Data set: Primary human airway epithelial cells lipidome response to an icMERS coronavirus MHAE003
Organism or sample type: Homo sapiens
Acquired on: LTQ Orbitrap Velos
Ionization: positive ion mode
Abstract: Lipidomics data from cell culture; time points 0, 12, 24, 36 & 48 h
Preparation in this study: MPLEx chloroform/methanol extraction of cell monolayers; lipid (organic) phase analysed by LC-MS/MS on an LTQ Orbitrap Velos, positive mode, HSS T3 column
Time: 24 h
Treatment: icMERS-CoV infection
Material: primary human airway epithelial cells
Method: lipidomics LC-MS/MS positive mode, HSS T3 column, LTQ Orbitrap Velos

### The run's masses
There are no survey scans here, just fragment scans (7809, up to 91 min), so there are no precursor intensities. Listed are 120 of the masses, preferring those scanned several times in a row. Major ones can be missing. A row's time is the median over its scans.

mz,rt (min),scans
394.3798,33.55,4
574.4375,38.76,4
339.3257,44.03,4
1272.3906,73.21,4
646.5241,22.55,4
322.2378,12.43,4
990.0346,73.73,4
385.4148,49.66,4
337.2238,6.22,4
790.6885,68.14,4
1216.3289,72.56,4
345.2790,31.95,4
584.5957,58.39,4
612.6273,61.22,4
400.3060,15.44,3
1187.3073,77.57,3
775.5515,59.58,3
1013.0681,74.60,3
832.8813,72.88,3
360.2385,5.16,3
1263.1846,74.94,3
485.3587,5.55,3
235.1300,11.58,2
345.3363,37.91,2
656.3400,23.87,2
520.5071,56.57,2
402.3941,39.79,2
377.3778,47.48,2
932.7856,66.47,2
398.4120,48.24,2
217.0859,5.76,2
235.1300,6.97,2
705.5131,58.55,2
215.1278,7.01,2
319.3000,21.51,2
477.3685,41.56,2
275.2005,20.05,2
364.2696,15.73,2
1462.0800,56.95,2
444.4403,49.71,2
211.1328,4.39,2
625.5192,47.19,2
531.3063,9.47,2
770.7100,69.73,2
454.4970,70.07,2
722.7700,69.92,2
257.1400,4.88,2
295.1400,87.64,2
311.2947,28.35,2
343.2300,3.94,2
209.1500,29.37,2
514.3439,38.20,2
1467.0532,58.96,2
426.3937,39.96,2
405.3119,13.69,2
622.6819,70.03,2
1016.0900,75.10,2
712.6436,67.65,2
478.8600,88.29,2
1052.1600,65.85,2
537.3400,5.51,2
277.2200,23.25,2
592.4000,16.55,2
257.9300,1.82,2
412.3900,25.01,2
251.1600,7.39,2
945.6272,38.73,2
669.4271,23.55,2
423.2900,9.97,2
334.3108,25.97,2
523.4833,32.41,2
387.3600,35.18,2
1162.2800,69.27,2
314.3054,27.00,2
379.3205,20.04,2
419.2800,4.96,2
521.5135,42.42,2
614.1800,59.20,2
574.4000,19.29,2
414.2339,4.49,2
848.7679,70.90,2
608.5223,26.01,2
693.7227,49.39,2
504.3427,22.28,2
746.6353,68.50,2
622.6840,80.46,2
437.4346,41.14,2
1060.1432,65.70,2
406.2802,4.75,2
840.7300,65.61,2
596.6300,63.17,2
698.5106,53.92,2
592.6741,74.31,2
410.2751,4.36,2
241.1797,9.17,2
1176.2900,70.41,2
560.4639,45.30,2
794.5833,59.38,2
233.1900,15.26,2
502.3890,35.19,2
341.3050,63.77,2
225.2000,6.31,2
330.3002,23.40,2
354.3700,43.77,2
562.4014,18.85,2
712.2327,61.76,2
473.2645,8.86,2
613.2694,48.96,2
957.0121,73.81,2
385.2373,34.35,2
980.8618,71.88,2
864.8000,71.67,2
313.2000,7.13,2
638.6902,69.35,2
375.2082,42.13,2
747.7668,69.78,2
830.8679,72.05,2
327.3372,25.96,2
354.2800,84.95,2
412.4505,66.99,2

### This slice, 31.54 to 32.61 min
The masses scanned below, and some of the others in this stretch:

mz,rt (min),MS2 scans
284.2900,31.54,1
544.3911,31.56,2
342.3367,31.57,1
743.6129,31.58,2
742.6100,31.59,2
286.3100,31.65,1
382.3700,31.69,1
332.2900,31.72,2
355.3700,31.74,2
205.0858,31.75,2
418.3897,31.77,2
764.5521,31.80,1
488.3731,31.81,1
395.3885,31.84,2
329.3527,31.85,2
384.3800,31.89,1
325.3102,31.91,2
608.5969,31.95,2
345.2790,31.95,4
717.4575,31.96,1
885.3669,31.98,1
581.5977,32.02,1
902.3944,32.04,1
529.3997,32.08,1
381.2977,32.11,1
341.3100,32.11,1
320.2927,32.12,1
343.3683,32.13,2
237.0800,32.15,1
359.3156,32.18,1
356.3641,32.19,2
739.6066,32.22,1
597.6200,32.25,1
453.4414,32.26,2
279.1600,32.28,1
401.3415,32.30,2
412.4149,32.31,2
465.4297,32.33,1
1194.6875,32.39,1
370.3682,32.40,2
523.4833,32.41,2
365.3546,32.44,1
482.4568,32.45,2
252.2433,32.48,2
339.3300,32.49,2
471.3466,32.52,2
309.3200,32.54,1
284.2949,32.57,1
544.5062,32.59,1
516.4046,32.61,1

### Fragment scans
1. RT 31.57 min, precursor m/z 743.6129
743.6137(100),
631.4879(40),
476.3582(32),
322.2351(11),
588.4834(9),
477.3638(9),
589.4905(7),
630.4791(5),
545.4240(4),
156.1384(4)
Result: Tentative formulas, best first: C42H83N2O8+, score 0.20.

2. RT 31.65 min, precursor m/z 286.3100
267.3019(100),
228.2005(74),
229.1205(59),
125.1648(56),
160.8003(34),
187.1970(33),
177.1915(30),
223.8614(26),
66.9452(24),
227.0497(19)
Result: Tentative composition C18H40NO+. A better scan would help confirm this. Some main peaks are unassigned, so the spectrum may be mixed.

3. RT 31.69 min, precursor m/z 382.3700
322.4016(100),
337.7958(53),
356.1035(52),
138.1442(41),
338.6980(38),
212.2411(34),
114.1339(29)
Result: Tentative composition C24H48NO2+. A better scan would help confirm this. Some main peaks are unassigned, so the spectrum may be mixed.

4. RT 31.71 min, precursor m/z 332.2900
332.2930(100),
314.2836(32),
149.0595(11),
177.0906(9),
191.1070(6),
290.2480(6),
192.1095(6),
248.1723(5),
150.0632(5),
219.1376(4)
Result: No confident match or formula.

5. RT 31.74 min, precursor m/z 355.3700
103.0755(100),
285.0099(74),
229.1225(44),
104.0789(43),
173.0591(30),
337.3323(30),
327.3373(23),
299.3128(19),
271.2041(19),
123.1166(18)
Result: Low-mass fragments fit 123.1166 C9H15+.

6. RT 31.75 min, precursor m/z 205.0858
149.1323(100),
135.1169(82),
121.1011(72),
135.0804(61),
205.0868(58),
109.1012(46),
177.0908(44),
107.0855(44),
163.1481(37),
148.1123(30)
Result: Precursor loses CO to 177.0908. Ion formula C12H13O3+; adduct and structure open.

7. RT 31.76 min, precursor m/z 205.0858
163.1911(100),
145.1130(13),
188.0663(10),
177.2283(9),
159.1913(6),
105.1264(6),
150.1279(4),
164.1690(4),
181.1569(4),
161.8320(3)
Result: Ion formula C12H13O3+; adduct and structure open. A better scan would help confirm this. Some main peaks are unassigned, so the spectrum may be mixed.

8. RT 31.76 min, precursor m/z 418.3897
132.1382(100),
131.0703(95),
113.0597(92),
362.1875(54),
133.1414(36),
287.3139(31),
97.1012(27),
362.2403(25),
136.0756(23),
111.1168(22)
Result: Low-mass fragments fit 132.1382 C7H18NO+, 111.1168 C8H15+, 97.1012 C7H13+. Tentative formulas, best first: C24H52NO4+, score 0.13.

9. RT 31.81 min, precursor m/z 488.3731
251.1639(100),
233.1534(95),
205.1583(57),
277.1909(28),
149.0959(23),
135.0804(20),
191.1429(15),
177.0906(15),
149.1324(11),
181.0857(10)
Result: Likely formula C30H46O4 ([M+NH4]+, ion C30H50NO4+). (p = 0.96)

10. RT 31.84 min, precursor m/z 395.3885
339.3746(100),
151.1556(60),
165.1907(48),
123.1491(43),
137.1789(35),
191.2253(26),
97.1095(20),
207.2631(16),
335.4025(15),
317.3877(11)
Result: Ion formula C26H51O2+; adduct and structure open. A better scan would help confirm this. Some main peaks are unassigned, so the spectrum may be mixed.

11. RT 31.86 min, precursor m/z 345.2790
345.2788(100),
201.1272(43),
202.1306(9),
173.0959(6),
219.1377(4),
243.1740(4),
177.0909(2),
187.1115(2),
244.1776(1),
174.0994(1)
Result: Ion formula C23H37O2+; adduct and structure open. (p = 0.97)

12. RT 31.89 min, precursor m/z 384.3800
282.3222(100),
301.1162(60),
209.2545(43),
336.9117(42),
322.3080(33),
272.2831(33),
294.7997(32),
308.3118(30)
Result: Tentative composition C24H50NO2+. A better scan would help confirm this. Some main peaks are unassigned, so the spectrum may be mixed.

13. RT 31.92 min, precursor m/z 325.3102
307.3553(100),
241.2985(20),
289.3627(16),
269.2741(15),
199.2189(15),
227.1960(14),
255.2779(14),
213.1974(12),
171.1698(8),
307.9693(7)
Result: Ion formula C21H41O2+; adduct and structure open. A better scan would help confirm this. Some main peaks are unassigned, so the spectrum may be mixed.

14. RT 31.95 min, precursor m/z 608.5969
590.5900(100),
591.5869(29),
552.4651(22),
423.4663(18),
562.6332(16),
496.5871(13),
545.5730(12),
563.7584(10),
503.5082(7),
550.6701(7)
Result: Precursor loses H2O to 590.5900. Likely the lipid Cer 39:1;O2 (C39H77NO3, [M+H]+).

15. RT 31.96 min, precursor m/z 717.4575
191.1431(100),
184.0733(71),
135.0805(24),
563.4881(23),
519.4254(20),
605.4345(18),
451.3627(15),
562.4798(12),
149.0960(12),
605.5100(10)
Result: No annotation.

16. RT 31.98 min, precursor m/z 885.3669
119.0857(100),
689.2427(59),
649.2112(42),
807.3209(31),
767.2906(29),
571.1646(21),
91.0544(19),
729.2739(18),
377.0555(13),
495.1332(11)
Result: Precursor loses C6H6 to 807.3209. Tentatively CC(C)(c1ccccc1)c1ccc(OP2(=O)OCC3(CO2)COP(=O)(Oc2ccc(C(C)(C)c4ccccc4)cc2C(C)(C)c2ccccc2)OC3)c(C(C)(C)c2ccccc2)c1 (C53H58O8P2, [M+H]+). (p = 0.70).
Structure candidates for C53H58O8P2 [M+H]+, most likely first: CC(C)(c1ccccc1)c1ccc(OP2(=O)OCC3(CO2)COP(=O)(Oc2ccc(C(C)(C)c4ccccc4)cc2C(C)(C)c2ccccc2)OC3)c(C(C)(C)c2ccccc2)c1: 0.70; other: 0.30

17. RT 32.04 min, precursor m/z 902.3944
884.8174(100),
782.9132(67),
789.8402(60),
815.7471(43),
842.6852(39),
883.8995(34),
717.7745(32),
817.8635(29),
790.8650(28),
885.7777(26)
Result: Tentative composition C53H62NO8P2+. Another ion of the same compound would help confirm this. Some main peaks are unassigned, so the spectrum may be mixed.

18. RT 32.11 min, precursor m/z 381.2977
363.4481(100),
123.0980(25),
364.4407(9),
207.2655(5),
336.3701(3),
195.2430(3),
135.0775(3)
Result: Tentative composition C21H42NaO4+. A better scan would help confirm this.

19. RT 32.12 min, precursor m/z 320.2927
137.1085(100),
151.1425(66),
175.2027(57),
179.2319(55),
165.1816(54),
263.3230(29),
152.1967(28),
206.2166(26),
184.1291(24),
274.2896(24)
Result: Tentative composition C21H38NO+. A better scan would help confirm this.

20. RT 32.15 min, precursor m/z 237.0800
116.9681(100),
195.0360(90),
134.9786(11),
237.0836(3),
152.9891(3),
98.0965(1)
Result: Ion formula C10H13N4OS+; adduct and structure open. A better scan would help confirm this. Some main peaks are unassigned, so the spectrum may be mixed.

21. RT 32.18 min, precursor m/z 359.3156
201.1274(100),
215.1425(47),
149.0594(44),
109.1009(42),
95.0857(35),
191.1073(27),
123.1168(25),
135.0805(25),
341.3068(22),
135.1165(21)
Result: Precursor loses H2O to 341.3068. Ion formula C21H43O4+; adduct and structure open.

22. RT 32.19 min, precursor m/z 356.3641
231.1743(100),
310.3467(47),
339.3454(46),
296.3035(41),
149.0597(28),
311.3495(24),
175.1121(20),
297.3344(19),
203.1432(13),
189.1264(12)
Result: No annotation.

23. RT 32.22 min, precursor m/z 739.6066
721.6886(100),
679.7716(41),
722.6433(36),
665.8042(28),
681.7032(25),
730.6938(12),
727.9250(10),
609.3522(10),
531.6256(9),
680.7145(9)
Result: Tentative composition C42H84NaO8+. Another ion of the same compound would help confirm this. Some main peaks are unassigned, so the spectrum may be mixed.

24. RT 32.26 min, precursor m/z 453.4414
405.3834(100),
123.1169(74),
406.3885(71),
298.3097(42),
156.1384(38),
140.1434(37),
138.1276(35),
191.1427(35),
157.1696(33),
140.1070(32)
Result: Tentative composition C28H57N2O2+. Another ion of the same compound would help confirm this. (p = 0.67)

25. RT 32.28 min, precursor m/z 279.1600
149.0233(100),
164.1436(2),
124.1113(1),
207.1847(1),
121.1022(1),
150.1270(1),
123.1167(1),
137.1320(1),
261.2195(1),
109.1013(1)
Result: [M+H]+ of C16H22O4; a weak lead is Dibutyl phthalate, CCCCOC(=O)c1ccccc1C(=O)OCCCC or something close to it. (p = 0.52) Class: Benzene and substituted derivatives.

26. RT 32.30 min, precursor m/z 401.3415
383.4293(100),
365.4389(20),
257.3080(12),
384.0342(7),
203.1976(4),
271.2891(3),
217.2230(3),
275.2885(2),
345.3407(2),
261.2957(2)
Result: Ion formula C27H45O2+; adduct and structure open. A better scan would help confirm this. Some main peaks are unassigned, so the spectrum may be mixed.

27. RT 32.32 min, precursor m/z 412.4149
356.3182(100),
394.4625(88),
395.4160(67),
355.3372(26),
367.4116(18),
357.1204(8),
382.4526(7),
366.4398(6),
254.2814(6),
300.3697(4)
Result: Tentative composition C26H54NO2+. Some main peaks are unassigned, so the spectrum may be mixed.

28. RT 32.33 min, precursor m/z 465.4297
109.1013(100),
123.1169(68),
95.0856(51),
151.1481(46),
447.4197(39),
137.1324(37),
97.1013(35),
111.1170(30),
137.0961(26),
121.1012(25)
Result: Ion formula C30H57O3+; adduct and structure open. (p = 0.97)

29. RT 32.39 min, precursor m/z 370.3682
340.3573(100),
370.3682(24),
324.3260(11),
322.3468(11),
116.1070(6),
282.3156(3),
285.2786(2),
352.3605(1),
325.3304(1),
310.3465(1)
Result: Tentative composition C23H48NO2+. (p = 0.78)

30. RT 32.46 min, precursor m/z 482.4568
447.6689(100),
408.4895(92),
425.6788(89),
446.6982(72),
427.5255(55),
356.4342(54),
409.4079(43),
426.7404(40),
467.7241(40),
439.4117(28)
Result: Tentative composition C30H60NO3+. Another ion of the same compound would help confirm this. Some main peaks are unassigned, so the spectrum may be mixed.

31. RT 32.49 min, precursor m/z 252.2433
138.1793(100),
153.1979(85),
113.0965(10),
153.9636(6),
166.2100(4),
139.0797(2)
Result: Ion formula C15H30N3+; adduct and structure open. A better scan would help confirm this. Some main peaks are unassigned, so the spectrum may be mixed.

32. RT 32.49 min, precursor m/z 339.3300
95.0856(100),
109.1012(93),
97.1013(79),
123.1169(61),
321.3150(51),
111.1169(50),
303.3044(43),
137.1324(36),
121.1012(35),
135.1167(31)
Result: Low-mass fragments fit 123.1169 C9H15+, 111.1169 C8H15+, 109.1012 C8H13+, 97.1013 C7H13+, 95.0856 C7H11+.

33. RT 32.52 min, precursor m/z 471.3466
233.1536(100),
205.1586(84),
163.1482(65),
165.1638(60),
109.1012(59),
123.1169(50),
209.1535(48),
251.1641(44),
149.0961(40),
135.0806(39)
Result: Likely formula C30H46O4 ([M+H]+, ion C30H47O4+). (p = 0.80)

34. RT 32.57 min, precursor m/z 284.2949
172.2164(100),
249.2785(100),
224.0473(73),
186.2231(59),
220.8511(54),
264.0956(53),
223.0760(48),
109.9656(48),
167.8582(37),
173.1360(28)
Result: Ion formula C18H38NO+; adduct and structure open. Some main peaks are unassigned, so the spectrum may be mixed.

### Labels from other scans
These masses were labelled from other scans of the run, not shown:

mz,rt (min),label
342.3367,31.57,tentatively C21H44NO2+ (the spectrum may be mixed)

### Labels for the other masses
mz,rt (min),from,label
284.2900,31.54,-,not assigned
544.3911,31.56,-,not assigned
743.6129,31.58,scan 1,not assigned
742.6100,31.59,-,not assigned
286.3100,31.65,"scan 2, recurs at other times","tentatively C18H40NO+ (the spectrum may be mixed) (perhaps background, or a peak's tail)"
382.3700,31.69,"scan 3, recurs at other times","tentatively C24H48NO2+ (the spectrum may be mixed) (perhaps background, or a peak's tail)"
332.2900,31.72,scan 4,not assigned
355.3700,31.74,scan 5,not assigned
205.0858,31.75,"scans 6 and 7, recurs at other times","probably C12H13O3+ (perhaps background, or a peak's tail)"
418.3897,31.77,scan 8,not assigned
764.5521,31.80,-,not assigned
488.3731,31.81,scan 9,probably C30H46O4 [M+NH4]+
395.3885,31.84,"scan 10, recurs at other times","probably C26H51O2+ (the spectrum may be mixed) (perhaps background, or a peak's tail)"
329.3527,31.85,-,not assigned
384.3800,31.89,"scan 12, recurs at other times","tentatively C24H50NO2+ (the spectrum may be mixed) (perhaps background, or a peak's tail)"
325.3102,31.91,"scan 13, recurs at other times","probably C21H41O2+ (the spectrum may be mixed) (perhaps background, or a peak's tail)"
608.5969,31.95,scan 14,"likely Cer 39:1;O2, C39H77NO3 [M+H]+"
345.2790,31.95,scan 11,C23H37O2+
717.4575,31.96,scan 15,not assigned
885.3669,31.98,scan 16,"tentatively CC(C)(c1ccccc1)c1ccc(OP2(=O)OCC3(CO2)COP(=O)(Oc2ccc(C(C)(C)c4ccccc4)cc2C(C)(C)c2ccccc2)OC3)c(C(C)(C)c2ccccc2)c1, C53H58O8P2 [M+H]+, usually a lab contaminant"
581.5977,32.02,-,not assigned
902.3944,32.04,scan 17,tentatively C53H62NO8P2+ (the spectrum may be mixed)
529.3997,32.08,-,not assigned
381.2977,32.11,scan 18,tentatively C21H42NaO4+
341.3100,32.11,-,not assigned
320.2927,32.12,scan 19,tentatively C21H38NO+
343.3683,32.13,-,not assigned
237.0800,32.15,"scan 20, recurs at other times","probably C10H13N4OS+ (the spectrum may be mixed) (perhaps background, or a peak's tail)"
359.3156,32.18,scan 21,probably C21H43O4+
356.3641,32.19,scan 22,not assigned
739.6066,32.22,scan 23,tentatively C42H84NaO8+ (the spectrum may be mixed)
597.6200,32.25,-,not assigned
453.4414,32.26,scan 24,tentatively C28H57N2O2+
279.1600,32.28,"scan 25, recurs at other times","tentatively Dibutyl phthalate or an isomer, C16H22O4 [M+H]+, usually a lab contaminant (perhaps background, or a peak's tail)"
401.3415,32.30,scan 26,probably C27H45O2+ (the spectrum may be mixed)
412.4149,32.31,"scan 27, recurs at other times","tentatively C26H54NO2+ (the spectrum may be mixed) (perhaps background, or a peak's tail)"
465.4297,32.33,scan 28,C30H57O3+
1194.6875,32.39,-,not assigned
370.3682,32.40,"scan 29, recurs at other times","tentatively C23H48NO2+ (perhaps background, or a peak's tail)"
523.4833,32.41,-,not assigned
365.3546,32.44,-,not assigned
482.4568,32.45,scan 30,tentatively C30H60NO3+ (the spectrum may be mixed)
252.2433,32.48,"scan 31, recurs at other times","probably C15H30N3+ (the spectrum may be mixed) (perhaps background, or a peak's tail)"
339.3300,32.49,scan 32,not assigned
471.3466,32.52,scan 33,probably C30H46O4 [M+H]+
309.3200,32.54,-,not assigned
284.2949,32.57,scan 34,probably C18H38NO+ (the spectrum may be mixed)
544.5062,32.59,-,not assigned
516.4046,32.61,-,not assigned